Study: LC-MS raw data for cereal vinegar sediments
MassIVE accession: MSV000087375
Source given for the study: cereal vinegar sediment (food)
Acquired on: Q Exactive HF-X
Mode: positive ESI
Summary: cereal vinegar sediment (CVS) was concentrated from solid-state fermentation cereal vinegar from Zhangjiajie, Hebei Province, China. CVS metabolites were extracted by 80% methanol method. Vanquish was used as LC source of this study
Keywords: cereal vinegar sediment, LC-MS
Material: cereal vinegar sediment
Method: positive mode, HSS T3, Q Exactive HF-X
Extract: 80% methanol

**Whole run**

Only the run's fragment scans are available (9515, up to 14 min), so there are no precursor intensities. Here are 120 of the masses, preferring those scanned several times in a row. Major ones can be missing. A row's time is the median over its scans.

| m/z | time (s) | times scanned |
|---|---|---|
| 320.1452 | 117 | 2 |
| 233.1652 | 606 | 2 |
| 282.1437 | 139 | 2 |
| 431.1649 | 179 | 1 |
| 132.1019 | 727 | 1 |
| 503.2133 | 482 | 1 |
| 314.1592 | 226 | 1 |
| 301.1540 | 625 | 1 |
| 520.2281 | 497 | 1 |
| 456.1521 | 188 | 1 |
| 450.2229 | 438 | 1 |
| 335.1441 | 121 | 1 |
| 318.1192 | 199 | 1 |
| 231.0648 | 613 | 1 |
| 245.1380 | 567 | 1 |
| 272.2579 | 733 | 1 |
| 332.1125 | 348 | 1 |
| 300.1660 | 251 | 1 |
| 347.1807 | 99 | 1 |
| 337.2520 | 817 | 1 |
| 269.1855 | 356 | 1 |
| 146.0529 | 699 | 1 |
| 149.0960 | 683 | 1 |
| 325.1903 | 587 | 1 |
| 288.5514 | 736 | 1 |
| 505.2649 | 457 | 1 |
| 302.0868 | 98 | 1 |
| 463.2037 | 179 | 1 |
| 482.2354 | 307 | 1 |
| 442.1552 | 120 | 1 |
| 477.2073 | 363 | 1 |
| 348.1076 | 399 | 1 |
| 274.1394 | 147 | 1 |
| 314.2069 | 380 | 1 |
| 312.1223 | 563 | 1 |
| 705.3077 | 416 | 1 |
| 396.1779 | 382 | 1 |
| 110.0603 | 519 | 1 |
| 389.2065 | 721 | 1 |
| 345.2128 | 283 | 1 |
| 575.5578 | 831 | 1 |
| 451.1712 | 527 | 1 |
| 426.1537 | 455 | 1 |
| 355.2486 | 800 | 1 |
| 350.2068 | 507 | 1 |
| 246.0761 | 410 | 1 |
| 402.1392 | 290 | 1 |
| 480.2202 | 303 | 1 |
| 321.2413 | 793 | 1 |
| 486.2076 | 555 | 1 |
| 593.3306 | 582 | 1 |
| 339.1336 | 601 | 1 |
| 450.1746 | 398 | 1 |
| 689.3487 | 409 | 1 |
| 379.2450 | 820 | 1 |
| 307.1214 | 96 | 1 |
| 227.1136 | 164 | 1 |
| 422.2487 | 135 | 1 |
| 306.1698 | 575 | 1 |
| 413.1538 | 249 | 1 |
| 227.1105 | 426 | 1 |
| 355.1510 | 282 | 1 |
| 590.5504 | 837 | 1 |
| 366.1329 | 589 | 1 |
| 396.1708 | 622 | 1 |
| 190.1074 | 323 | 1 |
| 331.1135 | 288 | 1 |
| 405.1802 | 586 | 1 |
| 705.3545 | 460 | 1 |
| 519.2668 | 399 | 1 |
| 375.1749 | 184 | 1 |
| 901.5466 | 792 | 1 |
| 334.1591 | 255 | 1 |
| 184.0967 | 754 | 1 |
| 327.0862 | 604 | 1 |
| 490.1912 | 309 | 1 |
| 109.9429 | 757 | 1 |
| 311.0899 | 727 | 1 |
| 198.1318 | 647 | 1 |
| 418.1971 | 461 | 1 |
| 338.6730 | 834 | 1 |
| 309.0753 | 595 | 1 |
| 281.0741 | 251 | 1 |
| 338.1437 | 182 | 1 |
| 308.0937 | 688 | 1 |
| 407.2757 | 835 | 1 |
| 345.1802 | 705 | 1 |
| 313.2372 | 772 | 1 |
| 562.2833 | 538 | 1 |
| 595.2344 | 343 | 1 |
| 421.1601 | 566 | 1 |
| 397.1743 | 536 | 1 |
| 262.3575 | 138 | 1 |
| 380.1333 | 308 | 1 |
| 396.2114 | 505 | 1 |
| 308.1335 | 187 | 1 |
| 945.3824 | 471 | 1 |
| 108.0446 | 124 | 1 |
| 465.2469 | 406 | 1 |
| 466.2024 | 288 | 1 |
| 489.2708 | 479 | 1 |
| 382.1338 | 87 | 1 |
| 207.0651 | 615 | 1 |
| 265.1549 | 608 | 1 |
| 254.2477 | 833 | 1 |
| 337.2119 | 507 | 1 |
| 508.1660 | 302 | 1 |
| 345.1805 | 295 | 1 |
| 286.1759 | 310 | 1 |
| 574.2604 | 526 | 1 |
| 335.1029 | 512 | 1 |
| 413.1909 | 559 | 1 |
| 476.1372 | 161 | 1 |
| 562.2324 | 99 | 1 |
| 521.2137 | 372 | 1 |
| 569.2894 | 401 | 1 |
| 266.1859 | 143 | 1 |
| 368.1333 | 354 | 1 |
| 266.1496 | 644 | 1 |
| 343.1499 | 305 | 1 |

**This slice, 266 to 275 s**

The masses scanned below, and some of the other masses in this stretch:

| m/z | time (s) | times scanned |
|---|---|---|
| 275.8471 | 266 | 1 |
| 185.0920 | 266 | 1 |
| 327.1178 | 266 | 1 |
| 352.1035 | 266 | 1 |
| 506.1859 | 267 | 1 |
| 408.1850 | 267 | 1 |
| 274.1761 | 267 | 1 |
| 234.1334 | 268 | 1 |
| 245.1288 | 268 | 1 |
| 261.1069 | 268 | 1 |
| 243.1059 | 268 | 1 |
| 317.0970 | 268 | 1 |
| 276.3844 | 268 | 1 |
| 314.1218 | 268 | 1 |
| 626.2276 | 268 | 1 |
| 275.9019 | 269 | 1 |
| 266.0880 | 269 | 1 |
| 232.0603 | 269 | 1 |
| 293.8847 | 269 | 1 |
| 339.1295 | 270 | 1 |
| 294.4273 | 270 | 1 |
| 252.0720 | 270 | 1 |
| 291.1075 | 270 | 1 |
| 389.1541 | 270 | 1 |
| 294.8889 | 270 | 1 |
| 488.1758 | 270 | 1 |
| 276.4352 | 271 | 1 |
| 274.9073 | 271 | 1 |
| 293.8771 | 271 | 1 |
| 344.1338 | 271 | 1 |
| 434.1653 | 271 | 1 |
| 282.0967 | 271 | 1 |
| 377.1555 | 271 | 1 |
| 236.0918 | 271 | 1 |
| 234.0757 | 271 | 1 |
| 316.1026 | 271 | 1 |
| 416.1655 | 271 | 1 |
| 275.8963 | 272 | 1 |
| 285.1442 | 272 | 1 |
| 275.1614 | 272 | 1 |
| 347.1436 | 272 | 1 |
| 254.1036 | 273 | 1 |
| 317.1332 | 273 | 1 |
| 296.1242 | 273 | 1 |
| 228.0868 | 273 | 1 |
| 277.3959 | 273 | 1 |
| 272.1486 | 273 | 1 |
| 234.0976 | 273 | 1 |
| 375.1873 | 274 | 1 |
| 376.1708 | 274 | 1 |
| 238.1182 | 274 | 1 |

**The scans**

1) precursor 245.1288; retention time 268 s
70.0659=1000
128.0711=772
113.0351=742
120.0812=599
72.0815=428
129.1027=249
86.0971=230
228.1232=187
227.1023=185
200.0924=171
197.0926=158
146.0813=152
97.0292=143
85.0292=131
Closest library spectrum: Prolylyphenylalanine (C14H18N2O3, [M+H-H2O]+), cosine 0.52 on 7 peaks; too weak to name it. Formula candidates: C14H17N2O2+, score 0.22. By mass alone: 120.0812 C8H10N+, 113.0351 C4H5N2O2+, 97.0292 C5H5O2+, 86.0971 C5H12N+, 85.0292 C4H5O2+, 72.0815 C4H10N+, 70.0659 C4H8N+. Possible markers: 120.0812 (phenylalanine immonium), 86.0971 (leucine or isoleucine immonium), 70.0659 (proline immonium).

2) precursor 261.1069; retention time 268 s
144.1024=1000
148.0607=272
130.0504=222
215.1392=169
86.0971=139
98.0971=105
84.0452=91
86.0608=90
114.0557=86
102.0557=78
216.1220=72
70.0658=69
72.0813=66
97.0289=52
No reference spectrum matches. No confident formula. By mass alone: 144.1024 C7H14NO2+, 130.0504 C5H8NO3+, 114.0557 C5H8NO2+, 102.0557 C4H8NO2+, 98.0971 C6H12N+, 97.0289 C5H5O2+, 86.0971 C5H12N+, 86.0608 C4H8NO+, 84.0452 C4H6NO+, 72.0813 C4H10N+, 70.0658 C4H8N+.

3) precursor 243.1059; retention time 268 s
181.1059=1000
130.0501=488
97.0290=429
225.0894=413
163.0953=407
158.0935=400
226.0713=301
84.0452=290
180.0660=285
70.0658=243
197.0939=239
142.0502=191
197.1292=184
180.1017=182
Ion formula probably C11H16NO5+. What was isolated is the M+1 isotope of that ion.

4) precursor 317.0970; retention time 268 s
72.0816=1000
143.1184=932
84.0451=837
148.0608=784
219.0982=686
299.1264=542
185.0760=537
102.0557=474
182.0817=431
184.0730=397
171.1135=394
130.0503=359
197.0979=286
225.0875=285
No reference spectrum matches. Formula candidates: C12H17N2O8+, score 0.16. By mass alone: 171.1135 C8H15N2O2+, 143.1184 C7H15N2O+, 130.0503 C5H8NO3+, 102.0557 C4H8NO2+, 84.0451 C4H6NO+, 72.0816 C4H10N+. Possible markers: 84.0451 (glutamate or glutamine fragment).

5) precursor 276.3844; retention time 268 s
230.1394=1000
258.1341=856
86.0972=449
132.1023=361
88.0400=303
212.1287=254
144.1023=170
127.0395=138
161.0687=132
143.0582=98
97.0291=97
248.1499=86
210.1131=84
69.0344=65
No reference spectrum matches. No confident formula. By mass alone: 69.0344 C4H5O+.

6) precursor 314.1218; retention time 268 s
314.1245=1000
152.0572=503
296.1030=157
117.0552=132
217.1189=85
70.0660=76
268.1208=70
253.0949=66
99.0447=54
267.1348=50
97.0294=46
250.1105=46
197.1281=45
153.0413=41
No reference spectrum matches. No confident formula. By mass alone: 117.0552 C5H9O3+, 99.0447 C5H7O2+, 97.0294 C5H5O2+, 70.0660 C4H8N+. Possible markers: 70.0660 (proline immonium).

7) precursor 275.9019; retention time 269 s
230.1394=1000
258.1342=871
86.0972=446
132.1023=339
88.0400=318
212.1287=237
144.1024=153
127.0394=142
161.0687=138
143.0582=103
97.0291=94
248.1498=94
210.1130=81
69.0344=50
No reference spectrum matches. No confident formula.

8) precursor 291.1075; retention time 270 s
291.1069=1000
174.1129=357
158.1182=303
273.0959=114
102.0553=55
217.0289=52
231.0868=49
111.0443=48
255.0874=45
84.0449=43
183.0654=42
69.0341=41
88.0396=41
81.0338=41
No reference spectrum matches. No confident formula. Precursor loses 2 H2O to 255.0874, C2H4O2 to 231.0868, C6H12O6 to 111.0443. By mass alone: 111.0443 C6H7O2+, 102.0553 C4H8NO2+, 88.0396 C3H6NO2+, 84.0449 C4H6NO+, 81.0338 C5H5O+, 69.0341 C4H5O+.

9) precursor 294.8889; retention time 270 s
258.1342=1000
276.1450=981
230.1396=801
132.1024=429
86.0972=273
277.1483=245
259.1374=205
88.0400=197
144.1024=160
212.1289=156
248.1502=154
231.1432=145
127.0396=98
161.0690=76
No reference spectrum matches. No confident formula. By mass alone: 88.0400 C3H6NO2+, 86.0972 C5H12N+. Possible markers: 86.0972 (leucine or isoleucine immonium).

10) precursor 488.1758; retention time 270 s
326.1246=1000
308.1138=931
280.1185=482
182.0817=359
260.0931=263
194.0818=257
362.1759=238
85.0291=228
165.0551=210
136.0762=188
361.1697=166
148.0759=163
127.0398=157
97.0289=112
The ion is C21H30NO12+.
Fragment ions:
  85.0291: C4H5O2+
  97.0289: C5H5O2+
  127.0398: C6H7O3+
  136.0762: C8H10NO+
  148.0759: C9H10NO+
  165.0551: C9H9O3+
  182.0817: C9H12NO3+
  194.0818: C10H12NO3+
  260.0931: C14H14NO4+
  280.1185: C14H18NO5+
  308.1138: C15H18NO6+
  326.1246: C15H20NO7+

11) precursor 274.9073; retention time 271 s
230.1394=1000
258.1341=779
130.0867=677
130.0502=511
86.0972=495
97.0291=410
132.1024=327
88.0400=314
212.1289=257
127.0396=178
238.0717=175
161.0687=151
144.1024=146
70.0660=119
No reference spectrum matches. No confident formula. By mass alone: 70.0660 C4H8N+.

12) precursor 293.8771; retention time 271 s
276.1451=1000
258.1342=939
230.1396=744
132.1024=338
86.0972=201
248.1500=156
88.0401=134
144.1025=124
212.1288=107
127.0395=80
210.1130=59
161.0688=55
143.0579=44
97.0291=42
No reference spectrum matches. No confident formula. By mass alone: 88.0401 C3H6NO2+, 86.0972 C5H12N+. Possible markers: 86.0972 (leucine or isoleucine immonium).

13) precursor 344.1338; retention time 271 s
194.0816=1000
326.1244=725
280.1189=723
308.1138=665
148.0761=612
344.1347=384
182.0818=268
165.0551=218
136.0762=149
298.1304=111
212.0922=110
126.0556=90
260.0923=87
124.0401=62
The ion is C15H22NO8+.
Fragment ions:
  124.0401: C6H6NO2+
  126.0556: C6H8NO2+
  136.0762: C8H10NO+
  148.0761: C9H10NO+
  165.0551: C9H9O3+
  182.0818: C9H12NO3+
  194.0816: C10H12NO3+
  212.0922: C10H14NO4+
  260.0923: C14H14NO4+
  280.1189: C14H18NO5+ (CH2O2 + H2O lost)
  298.1304: C14H20NO6+ (CH2O2 lost)
  308.1138: C15H18NO6+ (2 H2O lost)
  326.1244: C15H20NO7+ (H2O lost)
  344.1347: precursor

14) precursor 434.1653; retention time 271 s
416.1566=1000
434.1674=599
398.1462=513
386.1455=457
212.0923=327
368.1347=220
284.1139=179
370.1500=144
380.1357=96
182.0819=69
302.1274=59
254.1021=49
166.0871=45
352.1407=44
Level 4: C18H28NO11+.
Fragment ions:
  166.0871: C9H12NO2+
  182.0819: C9H12NO3+
  212.0923: C10H14NO4+
  284.1139: C13H18NO6+
  352.1407: C17H22NO7+
  368.1347: C17H22NO8+
  370.1500: C17H24NO8+ (CH2O2 + H2O lost)
  380.1357: C18H22NO8+ (3 H2O lost)
  386.1455: C17H24NO9+ (CH4O2 lost)
  398.1462: C18H24NO9+ (2 H2O lost)
  416.1566: C18H26NO10+ (H2O lost)
  434.1674: precursor

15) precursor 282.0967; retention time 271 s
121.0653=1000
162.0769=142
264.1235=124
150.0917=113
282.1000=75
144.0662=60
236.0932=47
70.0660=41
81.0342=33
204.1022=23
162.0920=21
The ion is C13H16NO6+.
Fragment ions:
  70.0660: C4H8N+
  121.0653: C8H9O+
  144.0662: C6H10NO3+
  150.0917: C9H12NO+
  162.0769: C6H12NO4+
  236.0932: C12H14NO4+ (CH2O2 lost)
  282.1000: precursor

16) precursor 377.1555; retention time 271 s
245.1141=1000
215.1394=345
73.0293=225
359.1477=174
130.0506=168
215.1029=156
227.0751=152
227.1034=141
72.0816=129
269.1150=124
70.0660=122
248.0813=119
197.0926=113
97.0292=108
Ion C15H25N2O9+, likely [M+H]+ of C15H24N2O9; structure open.
Fragment ions:
  70.0660: C4H8N+
  72.0816: C4H10N+
  73.0293: C3H5O2+
  97.0292: C5H5O2+
  130.0506: C5H8NO3+
  197.0926: C9H13N2O3+
  215.1029: C9H15N2O4+
  215.1394: C10H19N2O3+
  227.1034: C10H15N2O4+
  245.1141: C10H17N2O5+
  269.1150: C12H17N2O5+
  359.1477: C15H23N2O8+ (H2O lost)

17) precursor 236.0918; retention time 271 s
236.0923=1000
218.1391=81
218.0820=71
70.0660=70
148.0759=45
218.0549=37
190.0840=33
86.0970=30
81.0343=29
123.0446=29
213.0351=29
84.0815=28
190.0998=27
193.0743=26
Ion formula probably C12H14NO4+.
Fragment ions:
  70.0660: C4H8N+
  81.0343: C5H5O+
  84.0815: C5H10N+
  123.0446: C7H7O2+
  148.0759: C9H10NO+ (C3H4O3 lost)
  193.0743: C10H11NO3+•
  218.0820: C12H12NO3+ (H2O lost)
  236.0923: precursor

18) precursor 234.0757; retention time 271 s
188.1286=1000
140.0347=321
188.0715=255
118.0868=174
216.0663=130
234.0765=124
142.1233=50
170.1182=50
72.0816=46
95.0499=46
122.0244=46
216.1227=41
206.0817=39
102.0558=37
The ion is C12H12NO4+.

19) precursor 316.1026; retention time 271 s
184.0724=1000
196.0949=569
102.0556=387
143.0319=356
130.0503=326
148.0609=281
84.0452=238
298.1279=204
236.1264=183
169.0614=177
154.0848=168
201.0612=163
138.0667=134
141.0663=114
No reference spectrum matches. No confident formula. By mass alone: 169.0614 C7H9N2O3+, 141.0663 C6H9N2O2+, 138.0667 C6H8N3O+, 130.0503 C5H8NO3+, 102.0556 C4H8NO2+, 84.0452 C4H6NO+. Possible markers: 84.0452 (glutamate or glutamine fragment).

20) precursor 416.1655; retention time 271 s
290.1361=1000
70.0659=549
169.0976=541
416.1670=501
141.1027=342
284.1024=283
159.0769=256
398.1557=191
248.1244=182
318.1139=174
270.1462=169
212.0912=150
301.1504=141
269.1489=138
Ion formula probably C17H26N3O9+. This ion alone may not settle the call.
Fragment ions:
  70.0659: C4H8N+
  141.1027: C7H13N2O+
  159.0769: C6H11N2O3+
  169.0976: C8H13N2O2+
  248.1244: C9H18N3O5+
  270.1462: C12H20N3O4+
  284.1024: C12H16N2O6+•
  290.1361: C11H20N3O6+
  416.1670: precursor

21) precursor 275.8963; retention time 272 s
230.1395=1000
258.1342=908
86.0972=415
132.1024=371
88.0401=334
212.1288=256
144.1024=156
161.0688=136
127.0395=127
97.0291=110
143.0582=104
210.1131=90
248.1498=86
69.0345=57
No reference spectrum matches. No confident formula.

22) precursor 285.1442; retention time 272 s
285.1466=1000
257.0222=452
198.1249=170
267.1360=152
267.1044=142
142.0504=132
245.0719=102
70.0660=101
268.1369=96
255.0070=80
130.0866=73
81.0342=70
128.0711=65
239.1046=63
Ion formula probably C13H21N2O5+. This ion alone may not settle the call.
Fragment ions:
  70.0660: C4H8N+
  81.0342: C5H5O+
  128.0711: C6H10NO2+
  130.0866: C6H12NO2+
  142.0504: C6H8NO3+
  239.1046: C11H15N2O4+ (C2H6O lost)
  267.1360: C13H19N2O4+ (H2O lost)
  285.1466: precursor

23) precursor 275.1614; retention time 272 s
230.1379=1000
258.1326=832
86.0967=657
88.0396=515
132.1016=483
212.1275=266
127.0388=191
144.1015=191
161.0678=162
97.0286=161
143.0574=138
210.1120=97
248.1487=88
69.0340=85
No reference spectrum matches. No confident formula. By mass alone: 97.0286 C5H5O2+, 88.0396 C3H6NO2+, 86.0967 C5H12N+, 69.0340 C4H5O+. Possible markers: 86.0967 (leucine or isoleucine immonium).

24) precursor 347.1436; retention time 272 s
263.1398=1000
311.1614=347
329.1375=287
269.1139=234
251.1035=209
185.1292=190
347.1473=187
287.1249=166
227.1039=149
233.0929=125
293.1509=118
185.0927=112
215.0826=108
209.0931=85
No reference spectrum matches. No confident formula. Precursor loses C2H4O2 to 287.1249, C6H10O5 to 185.0927.

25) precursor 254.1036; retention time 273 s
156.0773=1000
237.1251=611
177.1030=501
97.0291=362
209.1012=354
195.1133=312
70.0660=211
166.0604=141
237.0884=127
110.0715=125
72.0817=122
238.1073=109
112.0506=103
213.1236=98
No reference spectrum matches. No confident formula. By mass alone: 112.0506 C4H6N3O+, 110.0715 C5H8N3+, 97.0291 C5H5O2+, 70.0660 C4H8N+. Possible markers: 70.0660 (proline immonium).

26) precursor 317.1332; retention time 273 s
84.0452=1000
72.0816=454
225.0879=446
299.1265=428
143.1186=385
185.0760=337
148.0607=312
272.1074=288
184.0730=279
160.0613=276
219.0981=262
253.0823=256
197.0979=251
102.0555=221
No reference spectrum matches. Formula candidates: C13H21N2O7+, score 0.83. If right, neutral C13H20N2O7, [M+H]+. Under C13H21N2O7+: fragments: 253.0823 C11H13N2O5+, 225.0879 C10H13N2O4+, 219.0981 C8H15N2O5+, 160.0613 C6H10NO4+, 148.0607 C5H10NO4+, 143.1186 C7H15N2O+, 102.0555 C4H8NO2+, 84.0452 C4H6NO+, 72.0816 C4H10N+.

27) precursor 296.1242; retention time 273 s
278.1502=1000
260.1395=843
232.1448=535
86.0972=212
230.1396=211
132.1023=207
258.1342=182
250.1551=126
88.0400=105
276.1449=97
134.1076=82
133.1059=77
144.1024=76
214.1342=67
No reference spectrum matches. No confident formula. By mass alone: 144.1024 C7H14NO2+, 132.1023 C6H14NO2+, 88.0400 C3H6NO2+, 86.0972 C5H12N+. Possible markers: 86.0972 (leucine or isoleucine immonium).

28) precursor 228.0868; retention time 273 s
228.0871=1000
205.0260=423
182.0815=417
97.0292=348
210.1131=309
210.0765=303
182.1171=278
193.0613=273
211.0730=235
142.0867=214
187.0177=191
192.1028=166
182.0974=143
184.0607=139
Ion formula probably C10H14NO5+.
Fragment ions:
  97.0292: C5H5O2+
  142.0867: C7H12NO2+ (C3H2O3 lost)
  182.0815: C9H12NO3+ (CH2O2 lost)
  184.0607: C8H10NO4+ (C2H4O lost)
  210.0765: C10H12NO4+ (H2O lost)
  228.0871: precursor

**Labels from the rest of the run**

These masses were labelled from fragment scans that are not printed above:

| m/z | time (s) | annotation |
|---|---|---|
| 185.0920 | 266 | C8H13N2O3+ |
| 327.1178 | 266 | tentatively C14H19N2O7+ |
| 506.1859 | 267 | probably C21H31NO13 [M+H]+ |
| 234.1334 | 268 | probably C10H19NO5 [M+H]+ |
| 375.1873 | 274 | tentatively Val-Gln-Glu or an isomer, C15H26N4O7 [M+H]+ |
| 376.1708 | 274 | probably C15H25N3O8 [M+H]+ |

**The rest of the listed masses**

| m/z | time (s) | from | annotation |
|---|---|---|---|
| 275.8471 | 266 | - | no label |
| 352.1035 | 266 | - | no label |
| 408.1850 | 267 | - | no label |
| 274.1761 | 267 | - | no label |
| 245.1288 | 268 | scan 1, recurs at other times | no label (perhaps background, or a peak's tail) |
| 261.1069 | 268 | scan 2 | no label |
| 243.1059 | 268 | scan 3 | perhaps an isotope peak of C11H16NO5+ |
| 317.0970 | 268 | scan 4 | no label |
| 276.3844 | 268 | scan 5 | no label |
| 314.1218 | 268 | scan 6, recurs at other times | no label (perhaps background, or a peak's tail) |
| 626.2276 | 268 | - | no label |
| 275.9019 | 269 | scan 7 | no label |
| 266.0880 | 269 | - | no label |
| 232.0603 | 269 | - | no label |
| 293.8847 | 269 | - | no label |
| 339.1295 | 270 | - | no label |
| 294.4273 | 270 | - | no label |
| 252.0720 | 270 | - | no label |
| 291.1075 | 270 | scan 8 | no label |
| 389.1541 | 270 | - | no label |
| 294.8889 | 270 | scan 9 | no label |
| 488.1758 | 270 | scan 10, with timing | probably [M+H-H2O]+ of the molecule that gives 506.1859 (C21H31NO13) |
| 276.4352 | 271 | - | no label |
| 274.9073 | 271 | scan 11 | no label |
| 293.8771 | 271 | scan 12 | no label |
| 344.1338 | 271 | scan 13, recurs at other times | C15H22NO8+ (perhaps background, or a peak's tail) |
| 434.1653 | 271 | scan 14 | C18H28NO11+ |
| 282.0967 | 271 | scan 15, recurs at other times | C13H16NO6+ (perhaps background, or a peak's tail) |
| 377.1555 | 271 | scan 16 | probably C15H24N2O9 [M+H]+ |
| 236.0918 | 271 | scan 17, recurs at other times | tentatively C12H14NO4+ (perhaps background, or a peak's tail) |
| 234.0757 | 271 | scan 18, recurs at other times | probably C12H12NO4+ (perhaps background, or a peak's tail) |
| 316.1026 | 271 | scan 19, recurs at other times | no label (perhaps background, or a peak's tail) |
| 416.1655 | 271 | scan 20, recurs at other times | tentatively C17H26N3O9+ (perhaps background, or a peak's tail) |
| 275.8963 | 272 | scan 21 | no label |
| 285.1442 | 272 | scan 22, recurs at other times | tentatively C13H21N2O5+ (perhaps background, or a peak's tail) |
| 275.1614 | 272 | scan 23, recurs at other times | no label (perhaps background, or a peak's tail) |
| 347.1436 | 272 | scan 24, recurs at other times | no label (perhaps background, or a peak's tail) |
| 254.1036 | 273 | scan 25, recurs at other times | no label (perhaps background, or a peak's tail) |
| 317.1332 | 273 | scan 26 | no label |
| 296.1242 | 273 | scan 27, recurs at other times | no label (perhaps background, or a peak's tail) |
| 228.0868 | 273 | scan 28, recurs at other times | tentatively C10H14NO5+ (perhaps background, or a peak's tail) |
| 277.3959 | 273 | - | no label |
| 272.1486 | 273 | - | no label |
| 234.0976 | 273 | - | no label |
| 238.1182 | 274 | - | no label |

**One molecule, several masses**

- At 267 s, 2 masses probably come from one molecule, C21H31NO13: 506.1859 [M+H]+ and 488.1758 [M+H-H2O]+.